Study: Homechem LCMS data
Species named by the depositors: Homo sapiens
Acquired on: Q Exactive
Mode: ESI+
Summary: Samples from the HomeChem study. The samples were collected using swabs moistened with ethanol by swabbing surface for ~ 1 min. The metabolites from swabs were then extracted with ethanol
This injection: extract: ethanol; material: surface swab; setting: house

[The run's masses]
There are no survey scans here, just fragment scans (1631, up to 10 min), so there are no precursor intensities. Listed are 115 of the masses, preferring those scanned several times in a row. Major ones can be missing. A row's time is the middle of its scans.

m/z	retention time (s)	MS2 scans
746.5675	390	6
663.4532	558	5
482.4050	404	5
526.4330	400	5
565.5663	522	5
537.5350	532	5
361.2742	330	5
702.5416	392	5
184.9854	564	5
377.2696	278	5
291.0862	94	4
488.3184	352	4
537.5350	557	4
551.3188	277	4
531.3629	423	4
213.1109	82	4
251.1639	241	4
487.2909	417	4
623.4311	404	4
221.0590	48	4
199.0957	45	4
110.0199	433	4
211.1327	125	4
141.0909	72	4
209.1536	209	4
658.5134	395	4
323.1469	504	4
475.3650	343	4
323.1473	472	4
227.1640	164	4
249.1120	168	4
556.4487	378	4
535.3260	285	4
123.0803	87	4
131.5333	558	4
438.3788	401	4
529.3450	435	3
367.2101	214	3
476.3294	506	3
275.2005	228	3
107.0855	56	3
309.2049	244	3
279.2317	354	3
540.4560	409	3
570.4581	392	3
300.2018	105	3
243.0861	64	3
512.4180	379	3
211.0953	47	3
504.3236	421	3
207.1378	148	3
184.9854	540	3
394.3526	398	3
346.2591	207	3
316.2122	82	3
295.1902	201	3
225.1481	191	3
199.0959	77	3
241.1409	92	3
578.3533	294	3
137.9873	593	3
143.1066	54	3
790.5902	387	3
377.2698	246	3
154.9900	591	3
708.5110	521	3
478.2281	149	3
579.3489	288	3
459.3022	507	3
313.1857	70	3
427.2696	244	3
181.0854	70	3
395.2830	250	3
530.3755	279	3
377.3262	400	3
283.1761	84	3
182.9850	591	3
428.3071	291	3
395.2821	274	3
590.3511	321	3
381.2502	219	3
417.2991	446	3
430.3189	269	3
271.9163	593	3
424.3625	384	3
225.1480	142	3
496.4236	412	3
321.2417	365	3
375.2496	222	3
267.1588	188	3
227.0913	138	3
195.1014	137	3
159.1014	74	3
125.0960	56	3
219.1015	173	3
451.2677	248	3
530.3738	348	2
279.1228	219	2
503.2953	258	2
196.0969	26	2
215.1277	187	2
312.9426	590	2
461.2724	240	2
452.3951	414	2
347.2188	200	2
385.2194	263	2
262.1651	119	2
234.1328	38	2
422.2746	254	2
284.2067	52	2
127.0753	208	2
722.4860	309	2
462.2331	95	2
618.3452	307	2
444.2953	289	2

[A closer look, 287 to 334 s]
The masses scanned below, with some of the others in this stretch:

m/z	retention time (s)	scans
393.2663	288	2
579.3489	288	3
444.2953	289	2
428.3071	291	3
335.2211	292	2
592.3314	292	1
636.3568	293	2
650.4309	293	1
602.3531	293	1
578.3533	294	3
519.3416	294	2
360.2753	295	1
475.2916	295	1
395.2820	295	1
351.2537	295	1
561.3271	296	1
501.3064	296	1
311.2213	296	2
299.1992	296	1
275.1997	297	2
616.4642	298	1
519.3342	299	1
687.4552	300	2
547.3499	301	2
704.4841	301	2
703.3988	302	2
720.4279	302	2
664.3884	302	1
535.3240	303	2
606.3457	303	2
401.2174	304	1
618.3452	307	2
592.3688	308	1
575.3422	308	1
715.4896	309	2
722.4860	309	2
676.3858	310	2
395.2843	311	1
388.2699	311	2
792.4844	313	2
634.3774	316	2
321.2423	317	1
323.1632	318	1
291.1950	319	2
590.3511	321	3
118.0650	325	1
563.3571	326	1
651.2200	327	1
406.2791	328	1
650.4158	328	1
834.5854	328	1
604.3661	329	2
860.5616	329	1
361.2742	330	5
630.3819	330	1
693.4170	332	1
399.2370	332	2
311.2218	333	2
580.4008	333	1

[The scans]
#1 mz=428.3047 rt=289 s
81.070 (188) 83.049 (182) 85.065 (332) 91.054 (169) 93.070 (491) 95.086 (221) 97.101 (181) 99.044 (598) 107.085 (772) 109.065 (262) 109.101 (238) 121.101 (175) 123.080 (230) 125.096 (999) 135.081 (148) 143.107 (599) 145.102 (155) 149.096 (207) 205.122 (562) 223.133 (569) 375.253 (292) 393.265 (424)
Fragments with one fitting formula: 143.107 C8H15O2+, 107.085 C8H11+, 99.044 C5H7O2+, 93.070 C7H9+, 85.065 C5H9O+. Formula: undetermined. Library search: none.

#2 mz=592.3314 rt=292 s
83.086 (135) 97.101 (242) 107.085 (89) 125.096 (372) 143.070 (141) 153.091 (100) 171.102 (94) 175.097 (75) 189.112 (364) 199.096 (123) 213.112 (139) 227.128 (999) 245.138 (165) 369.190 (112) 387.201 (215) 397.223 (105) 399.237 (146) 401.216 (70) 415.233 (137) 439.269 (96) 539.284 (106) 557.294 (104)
Precursor loses H2O + NH3 to 557.294. Assigned ions: 227.128 C12H19O4+, 189.112 C9H17O4+, 97.101 C7H13+. Best ion formula, uncertain: C28H50NO12+.

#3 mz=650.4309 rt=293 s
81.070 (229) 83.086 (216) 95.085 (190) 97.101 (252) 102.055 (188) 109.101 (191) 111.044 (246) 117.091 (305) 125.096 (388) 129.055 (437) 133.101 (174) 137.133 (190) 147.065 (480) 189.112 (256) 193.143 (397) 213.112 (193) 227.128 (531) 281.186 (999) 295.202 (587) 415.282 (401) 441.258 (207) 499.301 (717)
Fragments with one fitting formula: 129.055 C6H9O3+, 117.091 C6H13O2+, 111.044 C6H7O2+, 97.101 C7H13+, 81.070 C6H9+. Formula: undetermined. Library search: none.

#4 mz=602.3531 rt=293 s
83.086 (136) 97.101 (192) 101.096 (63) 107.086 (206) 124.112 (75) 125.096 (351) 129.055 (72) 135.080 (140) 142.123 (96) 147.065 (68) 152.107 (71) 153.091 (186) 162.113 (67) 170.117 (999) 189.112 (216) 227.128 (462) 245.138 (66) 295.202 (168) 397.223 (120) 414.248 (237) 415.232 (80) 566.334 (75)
Assigned product ions: 414.248 C21H36NO7+, 227.128 C12H19O4+, 189.112 C9H17O4+, 170.117 C9H16NO2+, 107.086 C8H11+, 97.101 C7H13+. Best ion formula, uncertain: C30H52NO11+. Confidence 0.67.

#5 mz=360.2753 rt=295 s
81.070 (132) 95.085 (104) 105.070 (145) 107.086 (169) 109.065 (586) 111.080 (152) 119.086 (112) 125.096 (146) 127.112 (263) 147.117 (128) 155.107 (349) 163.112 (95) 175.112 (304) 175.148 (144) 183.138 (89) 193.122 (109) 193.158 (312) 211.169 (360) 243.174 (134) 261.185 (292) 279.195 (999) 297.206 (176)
Ranked ion formulas (unconfirmed): C19H38NO5+ 0.61. Under C19H38NO5+: fragments: 279.195 C17H27O3+, 211.169 C13H23O2+, 155.107 C9H15O2+, 109.065 C7H9O+. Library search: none.

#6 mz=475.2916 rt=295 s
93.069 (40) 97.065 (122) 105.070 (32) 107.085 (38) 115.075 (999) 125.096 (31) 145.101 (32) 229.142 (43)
Fragments: 115.075 C6H11O2+, 97.065 C6H9O+. Likely CC1OC(OC2CCC(OC3CCC(OC4CCC(O)OC4C)OC3C)OC2C)CCC1O (C24H42O9, [M+H]+). Confidence 0.72.
Structure candidates for C24H42O9 [M+H]+, most likely first: CC1OC(OC2CCC(OC3CCC(OC4CCC(O)OC4C)OC3C)OC2C)CCC1O (72%); not listed (28%)

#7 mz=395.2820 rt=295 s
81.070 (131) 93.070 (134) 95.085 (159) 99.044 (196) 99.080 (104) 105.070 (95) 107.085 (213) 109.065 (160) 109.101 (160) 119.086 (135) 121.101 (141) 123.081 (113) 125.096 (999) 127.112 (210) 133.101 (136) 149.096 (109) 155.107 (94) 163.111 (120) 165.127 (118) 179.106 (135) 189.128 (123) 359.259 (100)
Fragments with one fitting formula: 127.112 C8H15O+, 109.101 C8H13+, 109.065 C7H9O+, 107.085 C8H11+, 99.044 C5H7O2+. Ranked ion formulas (unconfirmed): C22H40N2O2P+ 0.29. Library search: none.

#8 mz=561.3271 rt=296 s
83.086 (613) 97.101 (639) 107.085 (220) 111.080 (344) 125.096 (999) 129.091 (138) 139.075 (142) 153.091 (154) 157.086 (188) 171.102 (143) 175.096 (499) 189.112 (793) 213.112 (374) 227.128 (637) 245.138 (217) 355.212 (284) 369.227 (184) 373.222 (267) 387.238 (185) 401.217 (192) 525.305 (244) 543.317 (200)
Precursor loses H2O to 543.317, 2 H2O to 525.305. Best ion formula, uncertain: C28H49O11+.

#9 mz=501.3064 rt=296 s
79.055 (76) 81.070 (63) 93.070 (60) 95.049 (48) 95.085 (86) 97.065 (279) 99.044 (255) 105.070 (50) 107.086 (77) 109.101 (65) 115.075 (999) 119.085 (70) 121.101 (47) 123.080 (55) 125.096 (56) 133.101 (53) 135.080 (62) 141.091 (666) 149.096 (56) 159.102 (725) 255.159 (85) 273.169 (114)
Best ion formula, uncertain: C26H45O9+. A better scan would help confirm this. Confidence 0.62.

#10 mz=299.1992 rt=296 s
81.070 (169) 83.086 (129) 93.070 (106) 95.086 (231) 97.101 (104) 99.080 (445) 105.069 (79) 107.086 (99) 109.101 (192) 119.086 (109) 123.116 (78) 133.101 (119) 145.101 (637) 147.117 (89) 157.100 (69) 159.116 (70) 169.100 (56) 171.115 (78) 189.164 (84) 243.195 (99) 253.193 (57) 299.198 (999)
Ranked ion formulas (unconfirmed): C20H27O2+ 0.76. Under C20H27O2+: peaks explained: 145.101 C11H13+, 99.080 C6H11O+, 95.086 C7H11+. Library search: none.

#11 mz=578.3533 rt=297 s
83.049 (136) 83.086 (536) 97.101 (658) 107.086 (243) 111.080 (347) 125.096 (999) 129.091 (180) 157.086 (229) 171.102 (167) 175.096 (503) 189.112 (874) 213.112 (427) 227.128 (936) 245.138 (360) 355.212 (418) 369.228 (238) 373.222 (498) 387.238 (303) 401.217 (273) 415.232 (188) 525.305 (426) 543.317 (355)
Precursor loses H2O + NH3 to 543.317. Assigned ions: 227.128 C12H19O4+, 189.112 C9H17O4+, 97.101 C7H13+. Best ion formula, uncertain: C28H52NO11+.

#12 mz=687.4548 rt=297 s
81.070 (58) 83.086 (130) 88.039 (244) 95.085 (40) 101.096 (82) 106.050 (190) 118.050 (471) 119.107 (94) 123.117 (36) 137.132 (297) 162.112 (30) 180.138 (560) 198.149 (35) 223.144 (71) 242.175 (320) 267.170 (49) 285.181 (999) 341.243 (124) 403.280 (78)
Assigned ions: 285.181 C14H25N2O4+, 180.138 C11H18NO+. Likely formula C34H62N4O10 ([M+H]+, ion C34H63N4O10+). Confidence 0.82. Class: Carboxylic acids and derivatives.
Structure candidates for C34H62N4O10 [M+H]+, most likely first: CC1(C)CC(NC(=O)OCCCCCCOC(=O)NC2CC(C)(C)CC(C)(CNC(=O)OCCO)C2)CC(C)(CNC(=O)OCCO)C1 (in silico) (15%); CC1(C)CC(NC(=O)OCCO)CC(C)(CNC(=O)OCCCCCCOC(=O)NCC2(C)CC(NC(=O)OCCO)CC(C)(C)C2)C1 (in silico) (3%); not listed (82%)

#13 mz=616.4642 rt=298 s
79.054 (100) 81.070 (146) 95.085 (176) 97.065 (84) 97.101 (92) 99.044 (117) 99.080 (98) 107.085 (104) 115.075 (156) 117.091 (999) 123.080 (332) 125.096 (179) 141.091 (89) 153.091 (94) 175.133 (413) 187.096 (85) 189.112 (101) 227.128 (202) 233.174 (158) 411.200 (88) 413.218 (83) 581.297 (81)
Assigned product ions: 227.128 C12H19O4+, 175.133 C9H19O3+, 123.080 C8H11O+, 117.091 C6H13O2+. Tentatively PPG (10), CC(O)COC(C)COC(C)COC(C)COC(C)COC(C)COC(C)COC(C)COC(C)COC(C)CO (C30H62O11, [M+NH4]+). Confidence 0.67.
Structure candidates for C30H62O11 [M+NH4]+, most likely first: PPG (10), CC(O)COC(C)COC(C)COC(C)COC(C)COC(C)COC(C)COC(C)COC(C)COC(C)CO (67%); CC(O)COC(C)COC(C)COC(C)COC(C)COCC(C)OCC(C)OCC(C)OCC(C)OCC(C)O (7%); not listed (26%)

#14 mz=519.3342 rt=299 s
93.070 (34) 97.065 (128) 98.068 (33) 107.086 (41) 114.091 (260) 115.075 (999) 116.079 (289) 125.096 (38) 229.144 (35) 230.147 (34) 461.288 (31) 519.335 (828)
Fragments with one fitting formula: 115.075 C6H11O2+, 114.091 C6H12NO+, 97.065 C6H9O+. Formula: undetermined. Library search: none.

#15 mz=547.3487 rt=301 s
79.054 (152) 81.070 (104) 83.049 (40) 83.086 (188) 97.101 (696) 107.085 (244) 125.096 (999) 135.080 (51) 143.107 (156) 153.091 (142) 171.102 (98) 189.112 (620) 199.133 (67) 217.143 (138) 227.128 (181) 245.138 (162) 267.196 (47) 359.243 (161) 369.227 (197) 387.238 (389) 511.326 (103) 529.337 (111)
Precursor loses H2O to 529.337, 2 H2O to 511.326. Peaks explained: 387.238 C20H35O7+, 189.112 C9H17O4+, 107.085 C8H11+, 97.101 C7H13+. Likely formula C28H50O10 ([M+H]+, ion C28H51O10+). Confidence 0.84.

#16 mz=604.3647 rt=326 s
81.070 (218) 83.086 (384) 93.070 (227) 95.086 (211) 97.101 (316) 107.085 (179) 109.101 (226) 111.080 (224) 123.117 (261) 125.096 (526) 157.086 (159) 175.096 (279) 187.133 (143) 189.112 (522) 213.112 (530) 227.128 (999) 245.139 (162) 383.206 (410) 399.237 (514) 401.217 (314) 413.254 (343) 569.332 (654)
Fragments with one fitting formula: 123.117 C9H15+, 109.101 C8H13+, 97.101 C7H13+, 93.070 C7H9+, 83.086 C6H11+. Formula: undetermined. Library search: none.

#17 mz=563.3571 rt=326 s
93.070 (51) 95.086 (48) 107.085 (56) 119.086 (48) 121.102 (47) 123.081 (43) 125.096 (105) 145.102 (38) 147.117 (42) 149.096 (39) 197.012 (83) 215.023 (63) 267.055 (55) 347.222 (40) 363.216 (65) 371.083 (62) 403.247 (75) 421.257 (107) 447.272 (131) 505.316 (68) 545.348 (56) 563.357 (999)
Best ion formula, uncertain: C32H51O8+. A better scan would help confirm this. Confidence 0.74.

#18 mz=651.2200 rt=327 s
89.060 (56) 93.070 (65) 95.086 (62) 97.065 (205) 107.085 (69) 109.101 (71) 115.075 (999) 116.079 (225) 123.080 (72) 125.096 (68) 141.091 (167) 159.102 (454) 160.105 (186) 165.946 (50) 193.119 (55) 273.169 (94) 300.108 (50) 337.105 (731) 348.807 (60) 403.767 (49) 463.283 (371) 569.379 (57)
Assigned ions: 337.105 C18H18NaO5+, 159.102 C8H15O3+, 115.075 C6H11O2+. Best ion formula, uncertain: C36H36NaO10+. Confidence 0.76.

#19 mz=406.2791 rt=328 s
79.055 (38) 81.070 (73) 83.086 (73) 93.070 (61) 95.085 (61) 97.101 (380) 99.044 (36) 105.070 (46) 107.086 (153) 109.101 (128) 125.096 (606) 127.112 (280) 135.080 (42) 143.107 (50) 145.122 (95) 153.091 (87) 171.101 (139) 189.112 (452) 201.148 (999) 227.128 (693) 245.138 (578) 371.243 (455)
Precursor loses H2O + NH3 to 371.243. Fragments: 371.243 C20H35O6+, 245.138 C12H21O5+, 201.148 C11H21O3+, 189.112 C9H17O4+. Best ion formula, uncertain: C20H40NO7+.

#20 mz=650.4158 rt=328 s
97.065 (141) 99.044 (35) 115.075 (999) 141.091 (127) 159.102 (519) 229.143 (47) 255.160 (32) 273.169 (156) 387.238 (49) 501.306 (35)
Best ion formula, uncertain: C29H64NO12S+. A better scan would help confirm this. Confidence 0.57.
Structure candidates for C29H60O12S [M+NH4]+, most likely first: CCCCCCCCCCCCCOCCOCCOCCOCCOCCOCCOCCOCCOS(=O)(=O)O (21%); not listed (79%)

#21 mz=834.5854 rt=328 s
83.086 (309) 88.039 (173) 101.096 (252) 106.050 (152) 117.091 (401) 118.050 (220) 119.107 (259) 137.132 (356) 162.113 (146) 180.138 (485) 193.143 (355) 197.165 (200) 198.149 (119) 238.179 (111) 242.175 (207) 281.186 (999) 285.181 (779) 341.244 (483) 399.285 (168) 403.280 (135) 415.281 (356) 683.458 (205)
Fragments with one fitting formula: 137.132 C10H17+, 119.107 C6H15O2+, 117.091 C6H13O2+, 101.096 C6H13O+, 83.086 C6H11+. Formula: undetermined. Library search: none.

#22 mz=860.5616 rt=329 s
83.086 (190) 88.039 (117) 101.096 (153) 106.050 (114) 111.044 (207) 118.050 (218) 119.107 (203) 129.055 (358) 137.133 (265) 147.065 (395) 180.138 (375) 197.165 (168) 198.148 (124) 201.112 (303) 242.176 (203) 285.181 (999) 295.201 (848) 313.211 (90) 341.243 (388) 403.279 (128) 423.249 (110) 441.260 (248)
Fragments with one fitting formula: 137.133 C10H17+, 129.055 C6H9O3+, 119.107 C6H15O2+, 118.050 C4H8NO3+, 111.044 C6H7O2+. Formula: undetermined. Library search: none.

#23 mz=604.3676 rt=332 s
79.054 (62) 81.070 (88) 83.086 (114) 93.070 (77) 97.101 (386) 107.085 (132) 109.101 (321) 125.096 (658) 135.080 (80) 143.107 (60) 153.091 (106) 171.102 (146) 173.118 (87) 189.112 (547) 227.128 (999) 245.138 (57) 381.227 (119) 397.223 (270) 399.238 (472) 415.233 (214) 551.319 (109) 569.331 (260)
Precursor loses H2O + NH3 to 569.331. Fragments: 399.238 C21H35O7+, 227.128 C12H19O4+, 189.112 C9H17O4+, 97.101 C7H13+. Best ion formula, uncertain: C30H54NO11+.

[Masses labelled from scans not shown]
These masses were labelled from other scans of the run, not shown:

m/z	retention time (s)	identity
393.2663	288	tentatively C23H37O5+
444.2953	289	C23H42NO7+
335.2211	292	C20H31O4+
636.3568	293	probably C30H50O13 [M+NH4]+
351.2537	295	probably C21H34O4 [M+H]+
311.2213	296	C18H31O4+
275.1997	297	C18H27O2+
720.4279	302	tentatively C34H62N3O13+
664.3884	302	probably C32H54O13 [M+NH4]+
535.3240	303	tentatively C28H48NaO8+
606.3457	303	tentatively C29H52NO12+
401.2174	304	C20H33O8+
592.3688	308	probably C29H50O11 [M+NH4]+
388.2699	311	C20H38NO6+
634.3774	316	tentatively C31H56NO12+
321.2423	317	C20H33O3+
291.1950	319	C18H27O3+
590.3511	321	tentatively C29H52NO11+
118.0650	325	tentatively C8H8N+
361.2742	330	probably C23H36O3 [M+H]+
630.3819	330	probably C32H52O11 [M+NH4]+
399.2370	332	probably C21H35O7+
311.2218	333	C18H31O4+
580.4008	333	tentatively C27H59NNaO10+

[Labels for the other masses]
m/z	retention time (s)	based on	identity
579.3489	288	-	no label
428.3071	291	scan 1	no label
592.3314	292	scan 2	tentatively C28H50NO12+
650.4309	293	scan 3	no label
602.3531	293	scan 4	tentatively C30H52NO11+
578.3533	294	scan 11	tentatively C28H52NO11+
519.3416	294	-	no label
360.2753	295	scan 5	no label
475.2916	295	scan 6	likely CC1OC(OC2CCC(OC3CCC(OC4CCC(O)OC4C)OC3C)OC2C)CCC1O, C24H42O9 [M+H]+
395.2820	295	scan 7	no label
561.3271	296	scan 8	tentatively C28H49O11+
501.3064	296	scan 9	tentatively C26H45O9+
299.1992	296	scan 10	no label
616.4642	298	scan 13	tentatively PPG (10), C30H62O11 [M+NH4]+, usually a lab contaminant
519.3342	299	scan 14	no label
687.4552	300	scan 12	probably C34H62N4O10 [M+H]+
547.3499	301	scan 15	probably C28H50O10 [M+H]+
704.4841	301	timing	probably [M+NH4]+ of the molecule that gives 687.4552 (C34H62N4O10)
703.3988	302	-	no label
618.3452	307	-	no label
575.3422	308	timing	probably [M+H]+ of the molecule that gives 592.3688 (C29H50O11)
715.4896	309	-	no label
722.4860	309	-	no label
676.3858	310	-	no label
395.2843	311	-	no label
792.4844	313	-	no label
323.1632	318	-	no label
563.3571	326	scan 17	tentatively C32H51O8+
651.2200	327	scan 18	tentatively C36H36NaO10+
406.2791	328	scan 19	tentatively C20H40NO7+
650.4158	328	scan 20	tentatively C29H64NO12S+
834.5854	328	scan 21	no label
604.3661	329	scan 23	tentatively C30H54NO11+
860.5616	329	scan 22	no label
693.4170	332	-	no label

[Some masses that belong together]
- At 300 s, 2 masses probably come from one molecule, C34H62N4O10: 687.4552 [M+H]+ and 704.4841 [M+NH4]+.
- At 308 s, 2 masses probably come from one molecule, C29H50O11: 592.3688 [M+NH4]+ and 575.3422 [M+H]+.